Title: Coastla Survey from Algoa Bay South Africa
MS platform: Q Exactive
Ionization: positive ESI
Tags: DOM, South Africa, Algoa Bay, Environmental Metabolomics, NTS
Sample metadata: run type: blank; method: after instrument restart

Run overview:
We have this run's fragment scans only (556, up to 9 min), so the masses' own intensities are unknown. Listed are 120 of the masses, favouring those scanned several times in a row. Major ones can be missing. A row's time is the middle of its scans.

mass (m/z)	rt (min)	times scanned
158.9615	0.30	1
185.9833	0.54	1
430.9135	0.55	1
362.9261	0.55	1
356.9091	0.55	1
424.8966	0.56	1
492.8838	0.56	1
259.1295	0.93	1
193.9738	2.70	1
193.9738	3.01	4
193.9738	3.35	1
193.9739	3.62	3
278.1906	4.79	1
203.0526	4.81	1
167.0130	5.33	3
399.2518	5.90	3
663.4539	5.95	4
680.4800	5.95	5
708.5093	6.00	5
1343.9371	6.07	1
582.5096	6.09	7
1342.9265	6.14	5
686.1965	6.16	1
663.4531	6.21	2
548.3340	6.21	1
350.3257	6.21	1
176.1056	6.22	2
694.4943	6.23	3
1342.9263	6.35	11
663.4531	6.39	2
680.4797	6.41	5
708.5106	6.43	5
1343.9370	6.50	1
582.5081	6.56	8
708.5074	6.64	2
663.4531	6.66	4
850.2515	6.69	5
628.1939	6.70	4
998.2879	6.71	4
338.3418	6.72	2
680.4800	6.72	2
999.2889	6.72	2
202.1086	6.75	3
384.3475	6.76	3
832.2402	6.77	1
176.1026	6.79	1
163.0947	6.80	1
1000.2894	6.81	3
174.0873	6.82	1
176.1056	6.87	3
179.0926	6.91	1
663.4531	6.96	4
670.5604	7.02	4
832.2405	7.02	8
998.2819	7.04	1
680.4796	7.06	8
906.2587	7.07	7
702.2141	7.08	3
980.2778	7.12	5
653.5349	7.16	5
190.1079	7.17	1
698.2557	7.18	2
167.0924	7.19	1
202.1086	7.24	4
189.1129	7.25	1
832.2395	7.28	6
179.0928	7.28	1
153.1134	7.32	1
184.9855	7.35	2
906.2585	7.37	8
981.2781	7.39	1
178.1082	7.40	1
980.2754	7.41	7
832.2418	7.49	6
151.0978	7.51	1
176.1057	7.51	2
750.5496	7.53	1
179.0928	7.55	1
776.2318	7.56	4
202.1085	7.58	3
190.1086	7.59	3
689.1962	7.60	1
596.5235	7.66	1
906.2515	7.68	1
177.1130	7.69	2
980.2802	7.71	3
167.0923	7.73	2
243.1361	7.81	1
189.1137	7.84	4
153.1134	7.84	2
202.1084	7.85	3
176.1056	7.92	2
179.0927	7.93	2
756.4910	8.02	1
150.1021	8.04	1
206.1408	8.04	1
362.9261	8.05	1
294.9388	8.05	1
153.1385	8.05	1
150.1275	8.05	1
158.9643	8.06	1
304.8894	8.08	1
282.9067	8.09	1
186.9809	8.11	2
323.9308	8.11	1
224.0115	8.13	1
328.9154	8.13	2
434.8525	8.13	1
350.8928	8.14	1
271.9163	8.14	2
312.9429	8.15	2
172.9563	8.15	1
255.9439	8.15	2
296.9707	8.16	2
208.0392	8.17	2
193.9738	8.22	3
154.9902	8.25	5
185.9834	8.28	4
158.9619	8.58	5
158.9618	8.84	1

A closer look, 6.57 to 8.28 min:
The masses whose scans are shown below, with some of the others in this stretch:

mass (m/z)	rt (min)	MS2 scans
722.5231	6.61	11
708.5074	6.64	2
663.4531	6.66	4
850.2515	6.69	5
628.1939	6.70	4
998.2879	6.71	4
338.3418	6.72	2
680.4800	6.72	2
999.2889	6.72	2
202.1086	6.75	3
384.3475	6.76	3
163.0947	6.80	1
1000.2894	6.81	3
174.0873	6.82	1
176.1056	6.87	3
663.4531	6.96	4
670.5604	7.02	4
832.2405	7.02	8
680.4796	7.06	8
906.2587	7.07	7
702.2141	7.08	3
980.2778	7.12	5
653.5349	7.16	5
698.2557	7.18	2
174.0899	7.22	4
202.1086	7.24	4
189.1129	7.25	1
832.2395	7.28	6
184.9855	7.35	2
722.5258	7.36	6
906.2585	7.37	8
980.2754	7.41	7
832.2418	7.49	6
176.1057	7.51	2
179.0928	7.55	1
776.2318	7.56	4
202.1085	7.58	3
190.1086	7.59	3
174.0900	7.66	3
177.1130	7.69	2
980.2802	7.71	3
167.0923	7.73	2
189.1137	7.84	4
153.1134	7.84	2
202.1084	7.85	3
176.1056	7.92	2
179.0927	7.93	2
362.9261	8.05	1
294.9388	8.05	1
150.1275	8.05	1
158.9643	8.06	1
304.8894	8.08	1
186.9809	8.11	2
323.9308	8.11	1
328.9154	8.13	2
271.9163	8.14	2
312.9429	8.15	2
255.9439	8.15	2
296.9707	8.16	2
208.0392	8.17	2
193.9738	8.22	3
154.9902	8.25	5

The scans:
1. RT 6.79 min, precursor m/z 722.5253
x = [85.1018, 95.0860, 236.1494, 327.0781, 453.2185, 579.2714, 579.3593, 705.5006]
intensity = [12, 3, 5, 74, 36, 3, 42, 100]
Best ion formula, uncertain: C45H73NO4P+.

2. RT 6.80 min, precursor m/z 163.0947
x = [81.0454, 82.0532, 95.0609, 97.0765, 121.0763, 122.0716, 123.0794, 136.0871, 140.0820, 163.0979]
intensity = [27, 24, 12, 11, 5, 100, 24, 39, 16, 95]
Low-mass fragments fit 97.0765 C5H9N2+, 95.0609 C5H7N2+, 81.0454 C4H5N2+.

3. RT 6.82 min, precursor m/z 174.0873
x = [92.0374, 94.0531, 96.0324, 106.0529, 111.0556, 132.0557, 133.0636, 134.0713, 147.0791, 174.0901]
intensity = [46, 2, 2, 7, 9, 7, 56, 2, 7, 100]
Low-mass fragments fit 111.0556 C5H7N2O+.

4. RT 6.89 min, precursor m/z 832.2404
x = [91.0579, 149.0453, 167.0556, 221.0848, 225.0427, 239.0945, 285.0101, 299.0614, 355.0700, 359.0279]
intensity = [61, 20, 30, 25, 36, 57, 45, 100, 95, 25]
Reads as siloxane background ion. (p = 0.95)

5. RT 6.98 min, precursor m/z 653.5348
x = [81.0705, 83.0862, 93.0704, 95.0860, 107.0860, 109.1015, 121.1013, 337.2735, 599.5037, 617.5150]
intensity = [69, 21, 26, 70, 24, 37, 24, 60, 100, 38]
Best ion formula, uncertain: C39H73O7+.
Peak formulas, by exact mass: 81.0705 C6H9+; 83.0862 C6H11+; 93.0704 C7H9+; 95.0860 C7H11+; 107.0860 C8H11+; 109.1015 C8H13+; 121.1013 C9H13+; 599.5037 C39H67O4+ (loss of 3 H2O); 617.5150 C39H69O5+ (loss of 2 H2O)

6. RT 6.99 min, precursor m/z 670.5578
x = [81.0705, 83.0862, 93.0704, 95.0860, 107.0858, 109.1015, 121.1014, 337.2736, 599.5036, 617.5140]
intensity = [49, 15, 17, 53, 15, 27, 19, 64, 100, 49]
Ion formula C39H76NO7+; adduct and structure open. (p = 0.96).
Peak formulas, by exact mass: 81.0705 C6H9+; 83.0862 C6H11+; 93.0704 C7H9+; 95.0860 C7H11+; 107.0858 C8H11+; 109.1015 C8H13+; 121.1014 C9H13+

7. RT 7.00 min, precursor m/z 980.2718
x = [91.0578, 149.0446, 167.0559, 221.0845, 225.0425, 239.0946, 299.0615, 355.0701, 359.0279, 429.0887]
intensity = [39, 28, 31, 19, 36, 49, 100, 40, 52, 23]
Unknown.

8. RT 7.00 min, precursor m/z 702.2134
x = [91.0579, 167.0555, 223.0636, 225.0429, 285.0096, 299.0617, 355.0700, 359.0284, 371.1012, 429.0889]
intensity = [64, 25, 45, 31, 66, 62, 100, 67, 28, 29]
Reads as siloxane background ion. (p = 0.95)

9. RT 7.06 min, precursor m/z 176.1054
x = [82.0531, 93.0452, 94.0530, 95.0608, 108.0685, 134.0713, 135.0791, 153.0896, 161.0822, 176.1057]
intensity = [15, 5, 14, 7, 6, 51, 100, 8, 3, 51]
Low-mass fragments fit 134.0713 C7H8N3+.

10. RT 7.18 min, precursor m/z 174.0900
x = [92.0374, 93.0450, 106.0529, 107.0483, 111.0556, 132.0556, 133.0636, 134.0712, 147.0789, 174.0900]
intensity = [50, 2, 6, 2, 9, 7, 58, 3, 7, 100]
Mass differences fit HCN to 147.0789. Low-mass fragments fit 132.0556 C7H6N3+.

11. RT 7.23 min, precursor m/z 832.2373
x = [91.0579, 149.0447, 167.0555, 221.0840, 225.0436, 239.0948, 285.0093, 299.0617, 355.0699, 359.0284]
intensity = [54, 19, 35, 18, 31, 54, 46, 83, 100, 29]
No annotation.

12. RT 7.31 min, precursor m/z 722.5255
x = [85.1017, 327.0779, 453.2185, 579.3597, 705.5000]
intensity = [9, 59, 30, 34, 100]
Best ion formula, uncertain: C45H73NO4P+.

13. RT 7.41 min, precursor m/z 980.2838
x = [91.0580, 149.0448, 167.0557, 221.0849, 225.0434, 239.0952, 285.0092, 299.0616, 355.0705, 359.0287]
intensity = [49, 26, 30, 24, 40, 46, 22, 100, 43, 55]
Not annotated.

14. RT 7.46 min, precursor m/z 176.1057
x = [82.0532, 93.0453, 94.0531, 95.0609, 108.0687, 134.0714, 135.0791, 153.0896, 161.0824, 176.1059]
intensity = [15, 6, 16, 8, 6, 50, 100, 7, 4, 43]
Low-mass fragments fit 134.0714 C7H8N3+.

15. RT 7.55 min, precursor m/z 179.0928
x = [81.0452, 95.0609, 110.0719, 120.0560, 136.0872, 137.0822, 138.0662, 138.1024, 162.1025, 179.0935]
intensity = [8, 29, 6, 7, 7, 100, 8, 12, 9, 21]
Likely formula C8H10N4O ([M+H]+, ion C8H11N4O+). (p = 0.82).
Peak formulas, by exact mass: 81.0452 C4H5N2+ (loss of C4H6N2O); 95.0609 C5H7N2+ (loss of C3H4N2O); 110.0719 C5H8N3+ (loss of C3H3NO); 120.0560 C6H6N3+ (loss of C2H5NO); 136.0872 C7H10N3+ (loss of HNCO); 137.0822 C6H9N4+ (loss of C2H2O); 138.0662 C6H8N3O+ (loss of C2H3N); 179.0935 C8H11N4O+ (precursor)

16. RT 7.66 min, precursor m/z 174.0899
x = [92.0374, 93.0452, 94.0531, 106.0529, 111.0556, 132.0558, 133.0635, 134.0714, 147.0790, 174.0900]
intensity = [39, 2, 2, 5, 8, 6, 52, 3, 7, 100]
Mass differences fit HCN to 147.0790. Low-mass fragments fit 134.0714 C7H8N3+, 132.0558 C7H6N3+.

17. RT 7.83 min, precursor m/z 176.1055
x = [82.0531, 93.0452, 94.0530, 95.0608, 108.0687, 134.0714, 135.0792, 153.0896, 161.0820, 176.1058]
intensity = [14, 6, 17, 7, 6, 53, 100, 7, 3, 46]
Low-mass fragments fit 134.0714 C7H8N3+.

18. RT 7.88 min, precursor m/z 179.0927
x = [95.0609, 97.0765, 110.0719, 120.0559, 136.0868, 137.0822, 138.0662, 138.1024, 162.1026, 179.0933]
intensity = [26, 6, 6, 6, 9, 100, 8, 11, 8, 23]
Likely formula C8H10N4O ([M+H]+, ion C8H11N4O+). (p = 0.78).
Possible structures for C8H10N4O [M+H]+ (probability): CC(=O)Nc1c(C#N)c(C)nn1C (in silico) (0.11); something else (0.89)
Peak formulas, by exact mass: 95.0609 C5H7N2+ (loss of C3H4N2O); 97.0765 C5H9N2+ (loss of C3H2N2O); 110.0719 C5H8N3+ (loss of C3H3NO); 120.0559 C6H6N3+ (loss of C2H5NO); 136.0868 C7H10N3+ (loss of HNCO); 137.0822 C6H9N4+ (loss of C2H2O); 138.0662 C6H8N3O+ (loss of C2H3N); 179.0933 C8H11N4O+ (precursor)

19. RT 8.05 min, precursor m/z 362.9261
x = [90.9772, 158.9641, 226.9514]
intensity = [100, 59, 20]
Reads as salt cluster ion. (p = 0.80)

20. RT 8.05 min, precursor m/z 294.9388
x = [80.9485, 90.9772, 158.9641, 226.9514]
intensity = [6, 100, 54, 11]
Reads as salt cluster ion. (p = 0.80)

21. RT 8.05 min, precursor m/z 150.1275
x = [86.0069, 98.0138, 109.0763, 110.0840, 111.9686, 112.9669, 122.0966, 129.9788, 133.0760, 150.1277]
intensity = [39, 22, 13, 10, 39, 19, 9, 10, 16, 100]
Best ion formula, uncertain: C10H16N+. The call may need more than this one scan.

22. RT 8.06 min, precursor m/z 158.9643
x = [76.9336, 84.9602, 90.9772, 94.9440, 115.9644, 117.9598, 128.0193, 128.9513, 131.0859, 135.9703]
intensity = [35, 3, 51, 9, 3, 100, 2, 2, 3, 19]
Reads as salt cluster ion. (p = 0.80)

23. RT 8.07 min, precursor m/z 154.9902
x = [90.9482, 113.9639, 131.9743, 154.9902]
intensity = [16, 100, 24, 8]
Reads as inorganic or metal-containing ion. (p = 0.80)

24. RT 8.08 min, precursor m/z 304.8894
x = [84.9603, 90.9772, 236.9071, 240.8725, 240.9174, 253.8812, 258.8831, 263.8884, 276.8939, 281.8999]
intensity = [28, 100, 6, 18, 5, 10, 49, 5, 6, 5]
Reads as inorganic or metal-containing ion. (p = 0.80)

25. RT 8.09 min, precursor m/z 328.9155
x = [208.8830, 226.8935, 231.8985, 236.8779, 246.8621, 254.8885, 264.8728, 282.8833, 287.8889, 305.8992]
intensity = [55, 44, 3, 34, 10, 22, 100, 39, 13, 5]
Reads as inorganic or metal-containing ion. (p = 0.80)

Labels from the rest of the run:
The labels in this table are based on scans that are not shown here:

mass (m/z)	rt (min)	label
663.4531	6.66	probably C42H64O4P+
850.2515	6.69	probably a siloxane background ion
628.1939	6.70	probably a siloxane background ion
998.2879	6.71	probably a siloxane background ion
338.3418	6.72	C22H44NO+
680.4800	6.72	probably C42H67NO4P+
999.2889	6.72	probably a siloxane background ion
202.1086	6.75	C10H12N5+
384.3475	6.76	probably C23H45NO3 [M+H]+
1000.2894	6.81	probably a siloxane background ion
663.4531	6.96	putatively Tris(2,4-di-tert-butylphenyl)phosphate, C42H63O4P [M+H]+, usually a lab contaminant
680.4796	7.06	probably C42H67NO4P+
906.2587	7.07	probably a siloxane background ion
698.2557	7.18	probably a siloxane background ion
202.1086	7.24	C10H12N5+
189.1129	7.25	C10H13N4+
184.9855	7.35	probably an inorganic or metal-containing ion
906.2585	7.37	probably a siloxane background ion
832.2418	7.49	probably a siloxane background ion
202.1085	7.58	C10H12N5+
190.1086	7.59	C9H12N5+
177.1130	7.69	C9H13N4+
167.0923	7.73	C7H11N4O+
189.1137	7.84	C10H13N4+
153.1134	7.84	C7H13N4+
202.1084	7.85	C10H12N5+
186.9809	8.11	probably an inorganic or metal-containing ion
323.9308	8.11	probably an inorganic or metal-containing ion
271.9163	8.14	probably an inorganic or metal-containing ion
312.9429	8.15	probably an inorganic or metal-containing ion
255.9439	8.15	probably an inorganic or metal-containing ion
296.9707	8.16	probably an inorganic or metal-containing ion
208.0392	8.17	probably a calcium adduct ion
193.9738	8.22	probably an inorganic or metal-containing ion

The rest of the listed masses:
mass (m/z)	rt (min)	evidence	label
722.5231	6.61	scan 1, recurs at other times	tentatively C45H73NO4P+ (perhaps background, or a peak's tail)
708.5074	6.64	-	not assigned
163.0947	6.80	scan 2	not assigned
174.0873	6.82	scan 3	not assigned
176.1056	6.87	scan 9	not assigned
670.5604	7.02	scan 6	C39H76NO7+
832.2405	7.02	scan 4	probably a siloxane background ion
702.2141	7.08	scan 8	probably a siloxane background ion
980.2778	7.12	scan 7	not assigned
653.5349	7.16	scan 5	tentatively C39H73O7+
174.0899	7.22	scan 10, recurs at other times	not assigned (perhaps background, or a peak's tail)
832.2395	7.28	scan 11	not assigned
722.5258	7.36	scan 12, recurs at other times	tentatively C45H73NO4P+ (perhaps background, or a peak's tail)
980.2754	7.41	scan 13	not assigned
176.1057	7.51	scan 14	not assigned
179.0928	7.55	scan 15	probably C8H10N4O [M+H]+
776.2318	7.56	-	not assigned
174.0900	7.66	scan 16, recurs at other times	not assigned (perhaps background, or a peak's tail)
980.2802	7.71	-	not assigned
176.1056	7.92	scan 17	not assigned
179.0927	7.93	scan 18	probably C8H10N4O [M+H]+
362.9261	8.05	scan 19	probably a salt cluster ion
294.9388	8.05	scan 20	probably a salt cluster ion
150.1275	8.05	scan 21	tentatively C10H16N+
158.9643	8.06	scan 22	probably a salt cluster ion
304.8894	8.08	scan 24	probably an inorganic or metal-containing ion
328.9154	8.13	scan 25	probably an inorganic or metal-containing ion
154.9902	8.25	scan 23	probably an inorganic or metal-containing ion